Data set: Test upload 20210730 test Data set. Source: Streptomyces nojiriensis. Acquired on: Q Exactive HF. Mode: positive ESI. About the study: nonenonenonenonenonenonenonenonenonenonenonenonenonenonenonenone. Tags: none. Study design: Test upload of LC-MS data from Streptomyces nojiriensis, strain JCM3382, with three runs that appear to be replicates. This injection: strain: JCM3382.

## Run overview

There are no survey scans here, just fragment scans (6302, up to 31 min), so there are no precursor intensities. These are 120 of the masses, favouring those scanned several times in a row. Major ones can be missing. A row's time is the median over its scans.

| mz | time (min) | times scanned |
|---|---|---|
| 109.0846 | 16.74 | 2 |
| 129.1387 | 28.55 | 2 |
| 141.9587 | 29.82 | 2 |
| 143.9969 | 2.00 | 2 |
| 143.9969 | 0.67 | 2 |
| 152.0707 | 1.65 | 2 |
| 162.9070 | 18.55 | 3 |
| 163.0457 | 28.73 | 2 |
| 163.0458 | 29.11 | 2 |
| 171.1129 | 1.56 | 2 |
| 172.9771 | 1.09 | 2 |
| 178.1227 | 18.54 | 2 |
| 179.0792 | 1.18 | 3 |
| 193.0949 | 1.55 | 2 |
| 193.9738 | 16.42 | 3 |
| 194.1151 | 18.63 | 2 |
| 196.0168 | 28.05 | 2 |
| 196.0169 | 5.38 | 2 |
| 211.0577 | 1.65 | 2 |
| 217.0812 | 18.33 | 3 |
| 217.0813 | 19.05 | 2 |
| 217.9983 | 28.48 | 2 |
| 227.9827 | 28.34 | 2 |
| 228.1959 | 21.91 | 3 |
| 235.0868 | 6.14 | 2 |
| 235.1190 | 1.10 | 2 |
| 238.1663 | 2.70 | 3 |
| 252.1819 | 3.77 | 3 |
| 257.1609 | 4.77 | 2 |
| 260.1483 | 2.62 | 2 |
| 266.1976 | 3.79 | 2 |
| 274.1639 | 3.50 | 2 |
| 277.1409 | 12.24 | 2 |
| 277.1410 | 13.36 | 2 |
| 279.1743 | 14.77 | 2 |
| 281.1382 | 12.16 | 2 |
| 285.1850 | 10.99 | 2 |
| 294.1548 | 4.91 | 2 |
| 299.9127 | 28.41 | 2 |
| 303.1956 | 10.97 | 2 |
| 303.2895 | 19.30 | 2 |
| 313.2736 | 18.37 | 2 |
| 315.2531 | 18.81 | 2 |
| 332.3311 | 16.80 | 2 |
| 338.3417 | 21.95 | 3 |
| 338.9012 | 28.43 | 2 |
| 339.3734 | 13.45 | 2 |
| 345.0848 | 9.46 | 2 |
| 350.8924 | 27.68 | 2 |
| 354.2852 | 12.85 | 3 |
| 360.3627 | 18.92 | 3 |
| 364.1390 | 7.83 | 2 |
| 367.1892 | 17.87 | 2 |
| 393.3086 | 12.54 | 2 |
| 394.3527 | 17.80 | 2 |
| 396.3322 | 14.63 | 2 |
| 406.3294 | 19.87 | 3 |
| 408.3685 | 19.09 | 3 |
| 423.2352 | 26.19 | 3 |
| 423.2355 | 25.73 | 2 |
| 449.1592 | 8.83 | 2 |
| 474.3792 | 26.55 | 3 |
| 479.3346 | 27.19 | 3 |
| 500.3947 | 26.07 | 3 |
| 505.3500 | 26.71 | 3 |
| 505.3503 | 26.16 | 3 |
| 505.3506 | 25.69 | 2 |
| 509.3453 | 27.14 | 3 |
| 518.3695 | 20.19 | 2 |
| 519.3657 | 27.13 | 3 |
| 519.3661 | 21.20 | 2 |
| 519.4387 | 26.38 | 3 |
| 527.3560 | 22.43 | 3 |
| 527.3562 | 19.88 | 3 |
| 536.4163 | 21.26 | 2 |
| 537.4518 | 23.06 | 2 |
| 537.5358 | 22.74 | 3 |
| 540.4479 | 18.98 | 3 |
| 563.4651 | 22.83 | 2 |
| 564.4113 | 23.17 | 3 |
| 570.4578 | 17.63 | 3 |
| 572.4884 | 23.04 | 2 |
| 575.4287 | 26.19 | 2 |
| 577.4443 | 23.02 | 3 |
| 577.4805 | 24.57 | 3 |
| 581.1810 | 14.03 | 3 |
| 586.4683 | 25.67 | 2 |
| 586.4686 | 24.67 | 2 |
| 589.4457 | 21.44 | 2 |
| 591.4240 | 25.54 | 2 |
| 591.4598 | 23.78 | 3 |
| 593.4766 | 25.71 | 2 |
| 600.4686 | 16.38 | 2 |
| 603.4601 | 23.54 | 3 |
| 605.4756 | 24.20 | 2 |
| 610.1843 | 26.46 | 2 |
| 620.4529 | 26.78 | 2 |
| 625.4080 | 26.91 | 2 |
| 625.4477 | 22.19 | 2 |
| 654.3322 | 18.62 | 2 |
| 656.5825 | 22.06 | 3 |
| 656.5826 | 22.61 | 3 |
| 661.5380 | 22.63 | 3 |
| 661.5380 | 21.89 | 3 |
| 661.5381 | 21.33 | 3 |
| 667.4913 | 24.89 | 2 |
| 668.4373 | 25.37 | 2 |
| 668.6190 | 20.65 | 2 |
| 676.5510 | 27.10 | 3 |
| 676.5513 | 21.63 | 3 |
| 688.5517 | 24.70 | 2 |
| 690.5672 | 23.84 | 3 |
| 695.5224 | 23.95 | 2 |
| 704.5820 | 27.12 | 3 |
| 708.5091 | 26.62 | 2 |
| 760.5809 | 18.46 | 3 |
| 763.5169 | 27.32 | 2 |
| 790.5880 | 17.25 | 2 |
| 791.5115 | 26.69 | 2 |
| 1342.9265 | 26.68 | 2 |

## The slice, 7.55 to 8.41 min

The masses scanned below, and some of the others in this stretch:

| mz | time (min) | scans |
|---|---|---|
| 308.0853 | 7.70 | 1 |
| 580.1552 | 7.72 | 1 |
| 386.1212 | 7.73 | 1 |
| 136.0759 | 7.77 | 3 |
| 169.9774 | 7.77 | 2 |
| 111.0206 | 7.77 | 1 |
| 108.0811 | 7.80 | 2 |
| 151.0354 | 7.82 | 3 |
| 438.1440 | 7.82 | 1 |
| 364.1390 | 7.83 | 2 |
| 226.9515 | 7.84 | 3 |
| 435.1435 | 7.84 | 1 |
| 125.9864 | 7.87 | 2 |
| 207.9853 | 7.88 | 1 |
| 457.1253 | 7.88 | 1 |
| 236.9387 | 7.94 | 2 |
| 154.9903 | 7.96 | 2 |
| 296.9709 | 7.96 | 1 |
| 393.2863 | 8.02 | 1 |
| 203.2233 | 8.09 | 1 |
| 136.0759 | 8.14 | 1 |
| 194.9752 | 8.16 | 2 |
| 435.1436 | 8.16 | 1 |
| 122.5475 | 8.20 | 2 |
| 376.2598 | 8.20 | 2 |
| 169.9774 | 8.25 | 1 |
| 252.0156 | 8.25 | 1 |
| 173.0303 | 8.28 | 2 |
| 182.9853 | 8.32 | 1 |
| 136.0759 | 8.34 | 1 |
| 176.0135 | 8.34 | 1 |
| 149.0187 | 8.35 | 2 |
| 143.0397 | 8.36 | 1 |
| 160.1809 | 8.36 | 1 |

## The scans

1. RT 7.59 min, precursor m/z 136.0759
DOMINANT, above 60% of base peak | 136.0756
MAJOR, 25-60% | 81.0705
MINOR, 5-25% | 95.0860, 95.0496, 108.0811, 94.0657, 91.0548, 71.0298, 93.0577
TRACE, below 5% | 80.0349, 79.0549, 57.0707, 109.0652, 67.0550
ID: The ion is C8H10NO+.
Fragment ions: 136.0756 C8H10NO+ precursor; 109.0652 C7H9O+ loss of HCN; 108.0811 C7H10N+ loss of CO; 95.0496 C6H7O+ loss of C2H3N; 94.0657 C6H8N+ loss of C2H2O; 93.0577 C6H7N+•; 91.0548 C7H7+ loss of CH3NO; 81.0705 C6H9+ loss of C2HNO; 79.0549 C6H7+ loss of C2H3NO; 67.0550 C5H7+ loss of C3H3NO

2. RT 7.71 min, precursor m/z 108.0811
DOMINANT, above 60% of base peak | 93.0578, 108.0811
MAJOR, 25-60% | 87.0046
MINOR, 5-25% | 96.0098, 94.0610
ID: [M+H]+ of C7H9N; probably N-Methylaniline, CNc1ccccc1 or a near isomer. Class: Organonitrogen compounds.
Candidates for C7H9N [M+H]+, with the chance of each: N-Methylaniline, CNc1ccccc1 (29%); none of these (71%)
Fragment ions: 108.0811 C7H10N+ precursor; 93.0578 C6H7N+•

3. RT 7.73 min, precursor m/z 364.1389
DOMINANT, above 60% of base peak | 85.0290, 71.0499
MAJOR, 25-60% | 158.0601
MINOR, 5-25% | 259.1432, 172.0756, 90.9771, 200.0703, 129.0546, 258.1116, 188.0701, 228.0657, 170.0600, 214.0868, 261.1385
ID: C18H22NO7+; most likely C18H21NO7 as [M+H]+. No structure assigned.
Fragment ions: 228.0657 C13H10NO3+; 214.0868 C13H12NO2+; 200.0703 C12H10NO2+; 188.0701 C11H10NO2+; 172.0756 C11H10NO+; 170.0600 C11H8NO+; 158.0601 C10H8NO+; 129.0546 C6H9O3+; 85.0290 C4H5O2+; 71.0499 C4H7O+

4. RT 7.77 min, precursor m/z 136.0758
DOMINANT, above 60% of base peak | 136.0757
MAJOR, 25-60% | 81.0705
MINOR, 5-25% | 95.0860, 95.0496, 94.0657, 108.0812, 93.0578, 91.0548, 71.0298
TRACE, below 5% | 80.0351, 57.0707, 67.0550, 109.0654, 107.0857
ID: The ion is C8H10NO+.
Fragment ions: 136.0757 C8H10NO+ precursor; 109.0654 C7H9O+ loss of HCN; 108.0812 C7H10N+ loss of CO; 95.0496 C6H7O+ loss of C2H3N; 94.0657 C6H8N+ loss of C2H2O; 93.0578 C6H7N+•; 91.0548 C7H7+ loss of CH3NO; 81.0705 C6H9+ loss of C2HNO; 67.0550 C5H7+ loss of C3H3NO

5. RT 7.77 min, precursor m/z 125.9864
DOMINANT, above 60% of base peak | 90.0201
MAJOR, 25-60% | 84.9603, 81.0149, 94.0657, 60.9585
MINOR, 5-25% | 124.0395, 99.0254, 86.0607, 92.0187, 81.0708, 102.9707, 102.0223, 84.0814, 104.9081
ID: Unknown.

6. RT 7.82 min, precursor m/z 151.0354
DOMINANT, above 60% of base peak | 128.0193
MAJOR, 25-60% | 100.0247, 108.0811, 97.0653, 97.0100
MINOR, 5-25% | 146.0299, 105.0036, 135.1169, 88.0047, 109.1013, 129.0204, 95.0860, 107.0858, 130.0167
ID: No confident match or formula.

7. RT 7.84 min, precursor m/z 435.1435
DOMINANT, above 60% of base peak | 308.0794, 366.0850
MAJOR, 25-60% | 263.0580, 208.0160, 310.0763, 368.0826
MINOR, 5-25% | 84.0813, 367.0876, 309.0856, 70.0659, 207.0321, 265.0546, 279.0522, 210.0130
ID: C20H23ClN4O5, [M+H]+, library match (level 2). SMILES Cn1cc(C2=NC(C)(C(=O)NC(C(=O)O)C3CCCN3)CO2)c2c(O)cc(Cl)cc21.
Fragment ions: 366.0850 C16H17ClN3O5+ loss of C4H7N; 308.0794 C14H15ClN3O3+ from *NC(=O)C1(C)COC(c2cn(C)c3cc(Cl)cc(O)c23)=N1; 263.0580 C13H12ClN2O2+ from *C1(C)COC(c2cn(C)c3cc(Cl)cc(O)c23)=N1; 208.0160 C10H7ClNO2+; 207.0321 C10H8ClN2O+; 84.0813 C5H10N+; 70.0659 C4H8N+ pyrrolinium (proline/pyrrolidine immonium)

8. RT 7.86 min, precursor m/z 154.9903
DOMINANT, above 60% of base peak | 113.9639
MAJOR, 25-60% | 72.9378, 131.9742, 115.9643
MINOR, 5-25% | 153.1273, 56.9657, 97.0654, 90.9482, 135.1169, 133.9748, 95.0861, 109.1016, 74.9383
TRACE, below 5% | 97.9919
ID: Likely inorganic or metal-containing ion.

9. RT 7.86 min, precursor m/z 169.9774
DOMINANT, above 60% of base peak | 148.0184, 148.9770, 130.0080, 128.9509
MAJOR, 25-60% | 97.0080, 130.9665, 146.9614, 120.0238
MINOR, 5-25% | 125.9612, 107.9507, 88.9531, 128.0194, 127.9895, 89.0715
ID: Probably not a sample metabolite as such: iron adduct ion, FeC4H6N2O2+.

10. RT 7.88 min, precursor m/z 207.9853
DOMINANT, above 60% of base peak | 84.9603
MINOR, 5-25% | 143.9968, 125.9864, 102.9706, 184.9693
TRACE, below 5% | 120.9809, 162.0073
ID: Likely inorganic or metal-containing ion.

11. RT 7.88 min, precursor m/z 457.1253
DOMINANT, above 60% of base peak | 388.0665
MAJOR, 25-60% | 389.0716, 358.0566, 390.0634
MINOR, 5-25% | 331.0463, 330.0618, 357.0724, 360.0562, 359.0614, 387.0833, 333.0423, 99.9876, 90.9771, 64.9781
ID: Appears at about the same time as scan 7, and together they fit one molecule, C20H23ClN4O5, as [M+H]+ there and [M+Na]+ here. The ion is then C20H23ClN4NaO5+.

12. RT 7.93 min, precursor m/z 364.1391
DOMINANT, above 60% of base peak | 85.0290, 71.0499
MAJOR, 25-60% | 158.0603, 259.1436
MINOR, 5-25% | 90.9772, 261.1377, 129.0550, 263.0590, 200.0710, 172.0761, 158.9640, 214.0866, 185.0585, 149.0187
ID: C18H22NO7+; most likely C18H21NO7 as [M+H]+. No structure assigned.
Fragment ions: 263.0590 C16H9NO3+•; 214.0866 C13H12NO2+; 200.0710 C12H10NO2+; 172.0761 C11H10NO+; 158.0603 C10H8NO+; 129.0550 C6H9O3+; 85.0290 C4H5O2+; 71.0499 C4H7O+

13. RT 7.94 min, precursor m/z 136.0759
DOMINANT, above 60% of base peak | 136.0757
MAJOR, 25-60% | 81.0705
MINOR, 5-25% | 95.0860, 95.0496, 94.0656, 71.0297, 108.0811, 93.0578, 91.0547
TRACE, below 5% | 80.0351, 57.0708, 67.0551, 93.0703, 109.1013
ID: The ion is C8H10NO+.
Fragment ions: 136.0757 C8H10NO+ precursor; 108.0811 C7H10N+ loss of CO; 95.0496 C6H7O+ loss of C2H3N; 94.0656 C6H8N+ loss of C2H2O; 93.0703 C7H9+ loss of HNCO; 93.0578 C6H7N+•; 91.0547 C7H7+ loss of CH3NO; 81.0705 C6H9+ loss of C2HNO; 67.0551 C5H7+ loss of C3H3NO

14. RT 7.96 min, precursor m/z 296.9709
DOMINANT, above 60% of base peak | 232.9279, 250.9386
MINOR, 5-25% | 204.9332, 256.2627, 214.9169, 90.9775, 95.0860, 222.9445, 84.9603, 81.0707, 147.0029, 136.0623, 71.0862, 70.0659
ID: Small ions: 95.0860 C7H11+.

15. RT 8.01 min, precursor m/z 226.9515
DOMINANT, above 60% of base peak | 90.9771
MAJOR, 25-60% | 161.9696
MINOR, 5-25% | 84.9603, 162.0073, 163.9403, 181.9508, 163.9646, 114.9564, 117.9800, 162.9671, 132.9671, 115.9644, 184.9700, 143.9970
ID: Likely salt cluster ion.

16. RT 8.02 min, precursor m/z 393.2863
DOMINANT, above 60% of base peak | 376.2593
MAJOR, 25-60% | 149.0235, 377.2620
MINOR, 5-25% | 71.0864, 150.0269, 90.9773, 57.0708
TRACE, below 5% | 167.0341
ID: Tentative composition C21H37N4O3+.
Candidates for C21H33N3O3 [M+NH4]+, with the chance of each: CC(C)(C)C(=O)Nc1cc(NC(=O)C(C)(C)C)cc(NC(=O)C(C)(C)C)c1 (25%); none of these (75%)
Fragment ions: 376.2593 C21H34N3O3+ loss of NH3; 149.0235 C8H5O3+; 71.0864 C5H11+; 57.0708 C4H9+

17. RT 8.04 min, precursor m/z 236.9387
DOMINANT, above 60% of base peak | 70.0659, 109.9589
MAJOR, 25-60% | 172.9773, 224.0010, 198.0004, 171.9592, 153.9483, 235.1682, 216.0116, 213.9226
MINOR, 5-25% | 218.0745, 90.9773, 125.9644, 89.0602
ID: Likely inorganic or metal-containing ion.

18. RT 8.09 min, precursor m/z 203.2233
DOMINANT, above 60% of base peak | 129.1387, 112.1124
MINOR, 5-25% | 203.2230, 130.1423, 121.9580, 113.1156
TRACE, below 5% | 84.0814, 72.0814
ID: [M+H]+, C10H26N4, NCCCNCCCCNCCCN, Spermine [level 2]. Belongs to Organic nitrogen compounds / Organonitrogen compounds.
Fragment ions: 203.2230 C10H27N4+ precursor; 129.1387 C7H17N2+ from *CCCCNCCCN; 84.0814 C5H10N+; 72.0814 C4H10N+

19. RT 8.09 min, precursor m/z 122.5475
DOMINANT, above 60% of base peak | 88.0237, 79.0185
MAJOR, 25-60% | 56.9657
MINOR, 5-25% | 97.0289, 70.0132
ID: Not annotated.

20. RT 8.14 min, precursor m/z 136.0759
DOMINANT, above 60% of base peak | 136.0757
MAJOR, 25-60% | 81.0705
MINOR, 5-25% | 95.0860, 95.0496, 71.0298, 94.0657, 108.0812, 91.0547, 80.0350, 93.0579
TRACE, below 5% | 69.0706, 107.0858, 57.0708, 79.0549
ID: The ion is C8H10NO+.
Fragment ions: 136.0757 C8H10NO+ precursor; 108.0812 C7H10N+ loss of CO; 95.0496 C6H7O+ loss of C2H3N; 94.0657 C6H8N+ loss of C2H2O; 93.0579 C6H7N+•; 91.0547 C7H7+ loss of CH3NO; 81.0705 C6H9+ loss of C2HNO; 79.0549 C6H7+ loss of C2H3NO; 69.0706 C5H9+ loss of C3HNO

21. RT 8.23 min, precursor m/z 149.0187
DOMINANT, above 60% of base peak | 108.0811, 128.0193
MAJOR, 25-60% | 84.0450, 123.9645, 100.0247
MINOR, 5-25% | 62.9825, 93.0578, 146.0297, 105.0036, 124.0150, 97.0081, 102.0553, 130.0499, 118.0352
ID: No annotation.

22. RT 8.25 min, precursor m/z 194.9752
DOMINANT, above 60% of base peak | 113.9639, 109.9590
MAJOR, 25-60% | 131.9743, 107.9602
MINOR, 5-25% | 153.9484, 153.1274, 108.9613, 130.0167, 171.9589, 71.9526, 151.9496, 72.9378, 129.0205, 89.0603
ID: Likely inorganic or metal-containing ion.

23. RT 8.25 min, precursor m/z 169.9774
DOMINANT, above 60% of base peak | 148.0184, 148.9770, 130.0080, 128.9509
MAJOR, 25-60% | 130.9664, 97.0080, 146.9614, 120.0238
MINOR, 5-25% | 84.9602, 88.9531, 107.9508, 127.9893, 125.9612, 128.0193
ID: Probably not a sample metabolite as such: iron adduct ion, FeC4H6N2O2+.

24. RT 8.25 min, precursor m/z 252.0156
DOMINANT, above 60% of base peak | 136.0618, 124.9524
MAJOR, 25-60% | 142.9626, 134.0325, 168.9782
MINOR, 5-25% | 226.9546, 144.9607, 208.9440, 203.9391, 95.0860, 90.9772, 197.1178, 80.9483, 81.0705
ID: Not annotated.

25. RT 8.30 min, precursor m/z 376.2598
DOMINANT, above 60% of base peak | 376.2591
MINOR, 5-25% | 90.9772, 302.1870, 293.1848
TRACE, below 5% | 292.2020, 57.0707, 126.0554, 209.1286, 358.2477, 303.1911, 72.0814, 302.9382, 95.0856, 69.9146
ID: Tentative composition C21H34N3O3+. Class: Benzene and substituted derivatives.
Fragment ions: 376.2591 C21H34N3O3+ precursor; 302.1870 C17H24N3O2+ loss of C4H10O; 292.2020 C16H26N3O2+ loss of C5H8O; 209.1286 C11H17N2O2+; 126.0554 C6H8NO2+; 95.0856 C7H11+; 72.0814 C4H10N+; 57.0707 C4H9+

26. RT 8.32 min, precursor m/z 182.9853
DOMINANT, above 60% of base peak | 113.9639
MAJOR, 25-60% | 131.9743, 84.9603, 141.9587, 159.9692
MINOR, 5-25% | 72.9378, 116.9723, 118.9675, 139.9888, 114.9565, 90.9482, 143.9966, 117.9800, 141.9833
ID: Likely inorganic or metal-containing ion.

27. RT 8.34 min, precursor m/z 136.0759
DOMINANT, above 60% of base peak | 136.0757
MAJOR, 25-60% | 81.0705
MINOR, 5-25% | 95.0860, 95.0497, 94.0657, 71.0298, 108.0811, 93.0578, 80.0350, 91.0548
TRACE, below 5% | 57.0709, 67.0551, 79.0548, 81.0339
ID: The ion is C8H10NO+.
Fragment ions: 136.0757 C8H10NO+ precursor; 108.0811 C7H10N+ loss of CO; 95.0497 C6H7O+ loss of C2H3N; 94.0657 C6H8N+ loss of C2H2O; 93.0578 C6H7N+•; 91.0548 C7H7+ loss of CH3NO; 81.0705 C6H9+ loss of C2HNO; 81.0339 C5H5O+ loss of C3H5N; 79.0548 C6H7+ loss of C2H3NO; 67.0551 C5H7+ loss of C3H3NO

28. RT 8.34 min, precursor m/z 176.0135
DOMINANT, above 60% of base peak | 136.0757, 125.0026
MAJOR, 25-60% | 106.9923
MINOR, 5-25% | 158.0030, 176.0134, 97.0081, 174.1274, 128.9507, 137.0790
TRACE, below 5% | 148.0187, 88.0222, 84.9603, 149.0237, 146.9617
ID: Losses from the precursor: H2O to 158.0030.

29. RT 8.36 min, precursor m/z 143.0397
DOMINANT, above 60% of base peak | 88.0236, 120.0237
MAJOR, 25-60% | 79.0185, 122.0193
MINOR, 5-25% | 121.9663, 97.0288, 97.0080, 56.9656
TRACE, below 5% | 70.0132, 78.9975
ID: No annotation.

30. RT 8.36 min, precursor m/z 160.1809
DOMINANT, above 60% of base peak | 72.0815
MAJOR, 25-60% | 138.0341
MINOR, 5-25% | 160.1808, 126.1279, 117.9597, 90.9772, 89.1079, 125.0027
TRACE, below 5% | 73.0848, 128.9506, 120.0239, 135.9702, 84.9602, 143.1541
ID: The ion is C8H22N3+.
Fragment ions: 160.1808 C8H22N3+ precursor; 89.1079 C4H13N2+ loss of C4H9N; 72.0815 C4H10N+ loss of C4H12N2

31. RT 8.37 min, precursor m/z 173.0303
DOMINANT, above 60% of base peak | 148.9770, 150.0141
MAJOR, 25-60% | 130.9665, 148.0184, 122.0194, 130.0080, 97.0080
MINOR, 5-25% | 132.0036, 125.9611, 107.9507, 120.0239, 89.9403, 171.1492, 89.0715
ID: Unknown.

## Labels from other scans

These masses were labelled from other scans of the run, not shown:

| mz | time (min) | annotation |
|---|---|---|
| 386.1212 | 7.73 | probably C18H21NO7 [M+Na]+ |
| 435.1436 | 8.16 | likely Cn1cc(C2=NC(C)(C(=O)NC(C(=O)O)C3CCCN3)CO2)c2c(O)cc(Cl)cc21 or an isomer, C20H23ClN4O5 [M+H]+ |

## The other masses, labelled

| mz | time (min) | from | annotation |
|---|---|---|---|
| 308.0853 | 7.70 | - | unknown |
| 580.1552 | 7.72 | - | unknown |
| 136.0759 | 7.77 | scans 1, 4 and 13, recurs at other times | C8H10NO+ (perhaps background, or a peak's tail) |
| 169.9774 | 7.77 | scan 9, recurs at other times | probably an iron adduct ion (perhaps background, or a peak's tail) |
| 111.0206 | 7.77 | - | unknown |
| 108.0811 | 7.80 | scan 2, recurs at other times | likely N-Methylaniline or an isomer, C7H9N [M+H]+ (perhaps background, or a peak's tail) |
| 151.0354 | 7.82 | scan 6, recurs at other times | unknown (perhaps background, or a peak's tail) |
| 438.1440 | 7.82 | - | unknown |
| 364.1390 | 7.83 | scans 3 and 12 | probably C18H21NO7 [M+H]+ |
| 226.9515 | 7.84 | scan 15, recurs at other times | probably a salt cluster ion (perhaps background, or a peak's tail) |
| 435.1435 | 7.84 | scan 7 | putatively Cn1cc(C2=NC(C)(C(=O)NC(C(=O)O)C3CCCN3)CO2)c2c(O)cc(Cl)cc21, C20H23ClN4O5 [M+H]+ |
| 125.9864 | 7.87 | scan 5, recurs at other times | unknown (perhaps background, or a peak's tail) |
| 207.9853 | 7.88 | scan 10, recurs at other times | probably an inorganic or metal-containing ion (perhaps background, or a peak's tail) |
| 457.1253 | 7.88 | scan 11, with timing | probably [M+Na]+ of the molecule that gives 435.1435 (C20H23ClN4O5) |
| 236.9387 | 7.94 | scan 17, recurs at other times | probably an inorganic or metal-containing ion (perhaps background, or a peak's tail) |
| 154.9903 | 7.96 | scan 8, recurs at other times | probably an inorganic or metal-containing ion (perhaps background, or a peak's tail) |
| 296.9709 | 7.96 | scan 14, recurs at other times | unknown (perhaps background, or a peak's tail) |
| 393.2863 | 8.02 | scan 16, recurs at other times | tentatively C21H37N4O3+ (perhaps background, or a peak's tail) |
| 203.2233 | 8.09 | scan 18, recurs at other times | putatively Spermine, C10H26N4 [M+H]+ (perhaps background, or a peak's tail) |
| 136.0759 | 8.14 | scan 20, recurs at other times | C8H10NO+ (perhaps background, or a peak's tail) |
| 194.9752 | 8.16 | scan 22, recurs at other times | probably an inorganic or metal-containing ion (perhaps background, or a peak's tail) |
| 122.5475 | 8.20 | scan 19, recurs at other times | unknown (perhaps background, or a peak's tail) |
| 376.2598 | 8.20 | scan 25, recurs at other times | tentatively C21H34N3O3+ (perhaps background, or a peak's tail) |
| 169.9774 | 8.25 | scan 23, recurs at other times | probably an iron adduct ion (perhaps background, or a peak's tail) |
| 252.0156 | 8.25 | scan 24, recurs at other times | unknown (perhaps background, or a peak's tail) |
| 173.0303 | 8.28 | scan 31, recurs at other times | unknown (perhaps background, or a peak's tail) |
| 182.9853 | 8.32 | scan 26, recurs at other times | probably an inorganic or metal-containing ion (perhaps background, or a peak's tail) |
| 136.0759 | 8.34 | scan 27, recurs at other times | C8H10NO+ (perhaps background, or a peak's tail) |
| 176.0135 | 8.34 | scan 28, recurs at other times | unknown (perhaps background, or a peak's tail) |
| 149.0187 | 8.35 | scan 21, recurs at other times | unknown (perhaps background, or a peak's tail) |
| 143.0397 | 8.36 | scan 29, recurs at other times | unknown (perhaps background, or a peak's tail) |
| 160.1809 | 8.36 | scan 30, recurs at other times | C8H22N3+ (perhaps background, or a peak's tail) |

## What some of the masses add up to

- At 7.84 min, 2 masses probably come from one molecule, putatively Cn1cc(C2=NC(C)(C(=O)NC(C(=O)O)C3CCCN3)CO2)c2c(O)cc(Cl)cc21 (C20H23ClN4O5): 435.1435 [M+H]+ and 457.1253 [M+Na]+.